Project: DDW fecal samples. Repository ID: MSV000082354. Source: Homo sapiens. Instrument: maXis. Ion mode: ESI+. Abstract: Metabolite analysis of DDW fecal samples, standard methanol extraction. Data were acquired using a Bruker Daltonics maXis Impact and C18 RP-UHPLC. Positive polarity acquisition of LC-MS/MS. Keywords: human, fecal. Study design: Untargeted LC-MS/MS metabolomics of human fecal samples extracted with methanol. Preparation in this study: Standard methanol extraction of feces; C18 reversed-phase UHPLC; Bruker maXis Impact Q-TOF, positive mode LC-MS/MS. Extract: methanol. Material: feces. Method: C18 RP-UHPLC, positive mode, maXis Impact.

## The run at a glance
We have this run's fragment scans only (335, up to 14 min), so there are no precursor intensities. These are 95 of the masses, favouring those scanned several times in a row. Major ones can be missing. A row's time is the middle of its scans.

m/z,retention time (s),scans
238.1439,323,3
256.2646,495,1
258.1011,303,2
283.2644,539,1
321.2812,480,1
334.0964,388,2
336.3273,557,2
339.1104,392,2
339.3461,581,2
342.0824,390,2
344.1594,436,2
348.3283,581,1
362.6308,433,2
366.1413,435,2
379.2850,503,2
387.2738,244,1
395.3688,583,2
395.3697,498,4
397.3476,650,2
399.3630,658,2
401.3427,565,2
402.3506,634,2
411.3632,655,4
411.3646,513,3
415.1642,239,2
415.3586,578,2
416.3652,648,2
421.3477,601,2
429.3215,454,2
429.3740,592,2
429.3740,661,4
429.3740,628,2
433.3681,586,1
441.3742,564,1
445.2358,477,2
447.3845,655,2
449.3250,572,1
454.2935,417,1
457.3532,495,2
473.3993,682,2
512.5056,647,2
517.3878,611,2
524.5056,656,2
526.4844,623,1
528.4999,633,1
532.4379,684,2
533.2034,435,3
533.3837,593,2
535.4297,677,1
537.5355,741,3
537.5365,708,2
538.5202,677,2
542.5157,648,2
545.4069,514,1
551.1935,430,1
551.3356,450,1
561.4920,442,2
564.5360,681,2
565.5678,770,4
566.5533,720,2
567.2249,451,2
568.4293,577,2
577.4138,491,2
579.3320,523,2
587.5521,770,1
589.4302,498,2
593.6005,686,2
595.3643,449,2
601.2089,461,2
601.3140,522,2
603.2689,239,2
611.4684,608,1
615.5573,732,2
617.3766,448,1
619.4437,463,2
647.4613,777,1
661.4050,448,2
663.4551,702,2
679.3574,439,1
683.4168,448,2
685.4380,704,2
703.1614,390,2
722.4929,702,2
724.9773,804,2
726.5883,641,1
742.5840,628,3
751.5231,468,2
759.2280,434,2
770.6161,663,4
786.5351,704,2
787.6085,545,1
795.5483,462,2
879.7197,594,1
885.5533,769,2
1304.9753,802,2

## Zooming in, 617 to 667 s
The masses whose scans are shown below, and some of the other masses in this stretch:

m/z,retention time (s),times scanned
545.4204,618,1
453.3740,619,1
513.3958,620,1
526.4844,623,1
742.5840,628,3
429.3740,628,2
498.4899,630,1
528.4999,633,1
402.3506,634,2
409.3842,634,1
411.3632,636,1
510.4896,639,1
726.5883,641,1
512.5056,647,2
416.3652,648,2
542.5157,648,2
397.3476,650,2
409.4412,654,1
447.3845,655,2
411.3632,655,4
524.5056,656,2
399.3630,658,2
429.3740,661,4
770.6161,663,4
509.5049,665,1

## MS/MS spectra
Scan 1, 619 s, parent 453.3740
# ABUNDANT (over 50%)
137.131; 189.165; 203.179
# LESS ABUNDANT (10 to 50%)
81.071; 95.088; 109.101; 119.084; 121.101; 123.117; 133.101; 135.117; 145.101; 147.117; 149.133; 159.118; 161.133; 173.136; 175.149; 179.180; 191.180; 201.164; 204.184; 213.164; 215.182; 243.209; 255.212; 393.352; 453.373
Ion formula C31H49O2+; adduct and structure open. (p = 0.99)

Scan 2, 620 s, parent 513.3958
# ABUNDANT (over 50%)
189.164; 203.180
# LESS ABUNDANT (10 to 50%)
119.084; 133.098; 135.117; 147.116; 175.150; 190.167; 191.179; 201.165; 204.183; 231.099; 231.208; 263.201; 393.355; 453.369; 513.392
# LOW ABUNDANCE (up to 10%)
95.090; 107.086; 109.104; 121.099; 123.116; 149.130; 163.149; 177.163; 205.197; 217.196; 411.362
Ion formula C33H53O4+; adduct and structure open. (p = 1.00) Likely class: Prenol lipids.

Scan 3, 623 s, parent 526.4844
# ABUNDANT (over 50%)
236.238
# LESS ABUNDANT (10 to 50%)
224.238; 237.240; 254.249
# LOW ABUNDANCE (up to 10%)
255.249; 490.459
Ion formula C32H64NO4+; adduct and structure open. (p = 1.00)

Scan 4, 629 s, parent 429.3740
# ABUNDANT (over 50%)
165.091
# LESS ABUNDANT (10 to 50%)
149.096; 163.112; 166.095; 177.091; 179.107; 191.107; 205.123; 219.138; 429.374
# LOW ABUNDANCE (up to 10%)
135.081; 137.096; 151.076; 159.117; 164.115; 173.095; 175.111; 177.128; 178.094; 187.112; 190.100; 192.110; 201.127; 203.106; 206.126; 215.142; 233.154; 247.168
Ion formula C29H49O2+; adduct and structure open. (p = 0.99). Likely class: Prenol lipids.
Possible structures (probability): Cc1c(C)c2c(c(C)c1O)C=CC(C)(CCCC(C)CCCC(C)CCCC(C)C)O2 as [M+H]+, p=12%; Tocopherylquinone, CC1=C(C)C(=O)C(CCC(C)(O)CCCC(C)CCCC(C)CCCC(C)C)=C(C)C1=O as [M+H-H2O]+, p=9%; Cc1c(C)c2c(c(C)c1O)CCC(C)(CCCC(C)CCCC(C)CCCC(C)(C)O)O2 as [M+H-H2O]+, p=4%; 13-hydroxy-alpha-tocopherol, Cc1c(C)c2c(c(C)c1O)CCC(C)(CCCC(C)CCCC(C)CCCC(C)CO)O2 as [M+H-H2O]+, p=3%; none of these, p=72%

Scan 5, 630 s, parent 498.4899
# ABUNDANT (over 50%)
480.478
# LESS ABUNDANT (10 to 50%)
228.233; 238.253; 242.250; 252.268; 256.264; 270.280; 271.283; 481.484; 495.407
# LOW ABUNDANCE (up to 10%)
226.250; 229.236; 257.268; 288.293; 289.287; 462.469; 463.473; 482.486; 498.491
C31H64NO3+; most likely C31H63NO3 as [M+H]+. No structure assigned. (p = 0.99) Likely class: Sphingolipids.

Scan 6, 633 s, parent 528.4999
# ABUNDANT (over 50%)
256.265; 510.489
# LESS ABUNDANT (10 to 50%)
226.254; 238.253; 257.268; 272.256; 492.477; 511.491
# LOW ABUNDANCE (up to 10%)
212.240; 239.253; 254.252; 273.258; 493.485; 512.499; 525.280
Losses from the precursor: H2O to 510.489, 2 H2O to 492.477. Tentatively the lipid Cer 32:0;O3 (C32H65NO4, [M+H]+). (p = 0.54)

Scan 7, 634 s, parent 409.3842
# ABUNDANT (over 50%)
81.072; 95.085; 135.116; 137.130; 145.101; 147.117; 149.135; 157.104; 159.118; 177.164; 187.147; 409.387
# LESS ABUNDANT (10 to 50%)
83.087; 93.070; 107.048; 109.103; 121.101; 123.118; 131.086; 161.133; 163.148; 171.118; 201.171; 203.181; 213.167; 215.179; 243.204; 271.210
Ion formula C30H49+; adduct and structure open. (p = 1.00).
Possible structures for C30H50O [M+H-H2O]+ (probability): Citrostadienol, CC=C(CCC(C)C1CCC2C3=CCC4C(C)C(O)CCC4(C)C3CCC21C)C(C)C, p=19%; CC=C(C)C(CC)CCC(C)C1CCC2C3CC=C4CC(O)CCC4(C)C3CCC12C, p=5%; 24E-propylidenecholesterol, CCC=C(CCC(C)C1CCC2C3CC=C4CC(O)CCC4(C)C3CCC12C)C(C)C, p=4%; CC=C(C(C)C)C(C)CC(C)C1CCC2C3CC=C4CC(O)CCC4(C)C3CCC12C, p=3%; none of these, p=69%

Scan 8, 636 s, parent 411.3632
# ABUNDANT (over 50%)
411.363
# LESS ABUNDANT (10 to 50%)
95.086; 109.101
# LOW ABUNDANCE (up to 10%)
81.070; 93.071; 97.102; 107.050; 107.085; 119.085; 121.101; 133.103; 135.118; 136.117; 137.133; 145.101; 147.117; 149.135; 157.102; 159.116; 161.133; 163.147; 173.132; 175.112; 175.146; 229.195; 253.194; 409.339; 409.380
Ion formula probably C29H47O+. (p = 0.87). Likely class: Steroids and steroid derivatives.
Possible structures for C29H46O [M+H]+ (probability): C=C(CCC(C)C1CC1C)C1CCC2C3CC=C4CC(O)CCC4(C)C3CCC12C, p=7%; C=C(C)C(C=CC(C)C1CCC2C3=C(CCC21C)C1(C)CCC(O)CC1CC3)CC, p=7%; C=C(C(C)C)C1CC1C(C)C1CCC2C3CC=C4CC(O)CCC4(C)C3CCC12C, p=7%; Stigmasta-7,22E,25-trien-3beta-ol, C=C(C)C(C=CC(C)C1CCC2C3=CCC4CC(O)CCC4(C)C3CCC21C)CC, p=6%; 22-Dehydroclerosterol, C=C(C)C(C=CC(C)C1CCC2C3CC=C4CC(O)CCC4(C)C3CCC12C)CC, p=3%; none of these, p=70%

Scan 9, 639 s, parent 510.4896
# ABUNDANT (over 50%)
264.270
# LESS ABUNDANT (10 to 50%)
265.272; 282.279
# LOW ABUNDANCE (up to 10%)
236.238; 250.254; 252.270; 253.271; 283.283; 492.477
Level 3: Cer 18:1;O2/14:0 | C32H63NO3 | [M+H]+.

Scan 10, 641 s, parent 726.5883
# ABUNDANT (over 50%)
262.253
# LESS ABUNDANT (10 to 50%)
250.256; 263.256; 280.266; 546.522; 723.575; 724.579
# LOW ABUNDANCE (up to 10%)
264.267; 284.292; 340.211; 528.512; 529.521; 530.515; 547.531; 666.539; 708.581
Losses from the precursor: C6H12O6 to 546.522. Tentatively the lipid HexCer 36:2;O2 (C42H79NO8, [M+H]+). (p = 0.63)

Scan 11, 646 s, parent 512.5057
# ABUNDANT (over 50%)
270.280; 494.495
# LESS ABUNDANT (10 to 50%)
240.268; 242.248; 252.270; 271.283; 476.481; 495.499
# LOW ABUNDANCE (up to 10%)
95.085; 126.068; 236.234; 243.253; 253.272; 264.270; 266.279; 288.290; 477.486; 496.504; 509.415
C32H66NO3+; most likely C32H65NO3 as [M+H]+. No structure assigned. (p = 1.00) Likely class: Sphingolipids.

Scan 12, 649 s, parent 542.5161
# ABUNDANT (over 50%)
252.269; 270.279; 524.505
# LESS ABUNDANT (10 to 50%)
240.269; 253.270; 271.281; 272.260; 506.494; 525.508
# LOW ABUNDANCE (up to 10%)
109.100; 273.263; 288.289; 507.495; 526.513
C33H68NO4+; most likely C33H67NO4 as [M+H]+. No structure assigned. (p = 0.99)

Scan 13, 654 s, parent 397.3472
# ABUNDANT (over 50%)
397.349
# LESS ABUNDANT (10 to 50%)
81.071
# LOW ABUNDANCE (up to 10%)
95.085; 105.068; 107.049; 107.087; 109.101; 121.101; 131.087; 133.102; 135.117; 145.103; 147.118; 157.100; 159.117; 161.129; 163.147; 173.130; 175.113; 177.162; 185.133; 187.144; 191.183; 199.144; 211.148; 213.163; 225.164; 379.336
Losses from the precursor: H2O to 379.336. C28H45O+; most likely C28H44O as [M+H]+. No structure assigned. (p = 0.70).
Possible structures for C28H44O [M+H]+ (probability): campesta-3,5-dien-7-one, CC(C)C(C)CCC(C)C1CCC2C3C(=O)C=C4C=CCCC4(C)C3CCC12C, p=10%; none of these, p=90%

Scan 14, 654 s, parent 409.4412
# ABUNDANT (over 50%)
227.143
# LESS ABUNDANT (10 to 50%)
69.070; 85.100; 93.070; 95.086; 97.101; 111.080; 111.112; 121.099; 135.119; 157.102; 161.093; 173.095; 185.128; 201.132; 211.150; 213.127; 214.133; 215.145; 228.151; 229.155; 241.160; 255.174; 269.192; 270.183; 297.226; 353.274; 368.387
Low-mass fragments fit 157.102 C12H13+, 97.101 C7H13+, 95.086 C7H11+, 93.070 C7H9+, 69.070 C5H9+.

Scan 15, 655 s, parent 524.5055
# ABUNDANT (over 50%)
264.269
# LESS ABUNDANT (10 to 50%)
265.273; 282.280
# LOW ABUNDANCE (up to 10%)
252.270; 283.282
[M+H]+ of Cer 18:1;O2/15:0, C33H65NO3 (rule-based lipid annotation).

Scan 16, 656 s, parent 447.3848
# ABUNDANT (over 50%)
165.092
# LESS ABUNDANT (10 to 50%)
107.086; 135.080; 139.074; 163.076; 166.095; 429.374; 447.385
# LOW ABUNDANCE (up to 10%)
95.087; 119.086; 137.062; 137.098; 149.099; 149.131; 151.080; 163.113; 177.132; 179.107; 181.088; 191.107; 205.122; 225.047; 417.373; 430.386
Ion formula C29H51O3+; adduct and structure open. (p = 1.00) Likely class: Prenol lipids.

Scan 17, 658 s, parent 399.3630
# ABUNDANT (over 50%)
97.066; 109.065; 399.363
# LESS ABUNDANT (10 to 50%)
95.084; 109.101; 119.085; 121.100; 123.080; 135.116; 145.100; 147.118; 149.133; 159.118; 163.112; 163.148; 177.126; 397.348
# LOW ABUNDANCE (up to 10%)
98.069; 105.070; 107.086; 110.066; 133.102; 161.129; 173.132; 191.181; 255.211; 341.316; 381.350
[M+H]+ of C28H46O; best candidate, uncertain: campest-4-en-3-one, CC(C)C(C)CCC(C)C1CCC2C3CCC4=CC(=O)CCC4(C)C3CCC12C. (p = 0.67). Likely class: Steroids and steroid derivatives.
Possible structures for C28H46O [M+H]+ (probability): campest-4-en-3-one, CC(C)C(C)CCC(C)C1CCC2C3CCC4=CC(=O)CCC4(C)C3CCC12C, p=67%; CCC(C)CCCC(C)C1CCC2C3CCC4=CC(=O)CCC4(C)C3CCC12C, p=3%; none of these, p=30%

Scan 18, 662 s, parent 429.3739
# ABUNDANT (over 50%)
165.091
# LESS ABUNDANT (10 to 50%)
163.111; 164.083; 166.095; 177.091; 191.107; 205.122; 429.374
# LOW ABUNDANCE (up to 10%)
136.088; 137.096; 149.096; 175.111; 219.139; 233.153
C29H49O2+; most likely C29H48O2 as [M+H]+. No structure assigned. (p = 0.74) Likely class: Prenol lipids.

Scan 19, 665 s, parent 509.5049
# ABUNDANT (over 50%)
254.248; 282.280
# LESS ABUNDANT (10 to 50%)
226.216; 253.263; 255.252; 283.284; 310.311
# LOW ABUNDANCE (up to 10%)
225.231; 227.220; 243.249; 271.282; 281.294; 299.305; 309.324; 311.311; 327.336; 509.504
[M+H]+ of C32H64N2O2; a weak lead is N-[2-(tetradecanoylamino)ethyl]hexadecanamide, CCCCCCCCCCCCCCCC(=O)NCCNC(=O)CCCCCCCCCCCCC or something close to it. (p = 0.50) Likely class: Fatty Acyls.

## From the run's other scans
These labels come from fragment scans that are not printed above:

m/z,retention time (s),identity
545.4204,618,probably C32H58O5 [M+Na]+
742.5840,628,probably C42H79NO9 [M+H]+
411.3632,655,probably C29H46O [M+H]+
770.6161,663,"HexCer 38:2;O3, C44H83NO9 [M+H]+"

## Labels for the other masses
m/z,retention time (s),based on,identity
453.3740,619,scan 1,C31H49O2+
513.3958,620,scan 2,C33H53O4+
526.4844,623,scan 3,C32H64NO4+
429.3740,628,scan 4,C29H49O2+
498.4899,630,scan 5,probably C31H63NO3 [M+H]+
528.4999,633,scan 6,"tentatively Cer 32:0;O3, C32H65NO4 [M+H]+"
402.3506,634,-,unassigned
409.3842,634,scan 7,C30H49+
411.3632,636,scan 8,tentatively C29H47O+
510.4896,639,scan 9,"Cer 18:1;O2/14:0, C32H63NO3 [M+H]+"
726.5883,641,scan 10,"tentatively HexCer 36:2;O2, C42H79NO8 [M+H]+"
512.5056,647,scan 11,probably C32H65NO3 [M+H]+
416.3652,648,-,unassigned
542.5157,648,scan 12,probably C33H67NO4 [M+H]+
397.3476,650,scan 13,probably C28H44O [M+H]+
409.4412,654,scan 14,unassigned
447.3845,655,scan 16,C29H51O3+
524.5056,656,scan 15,"Cer 18:1;O2/15:0, C33H65NO3 [M+H]+"
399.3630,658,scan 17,"tentatively campest-4-en-3-one, C28H46O [M+H]+"
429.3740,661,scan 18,probably C29H48O2 [M+H]+
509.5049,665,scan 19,"tentatively N-[2-(tetradecanoylamino)ethyl]hexadecanamide or an isomer, C32H64N2O2 [M+H]+, usually a lab contaminant"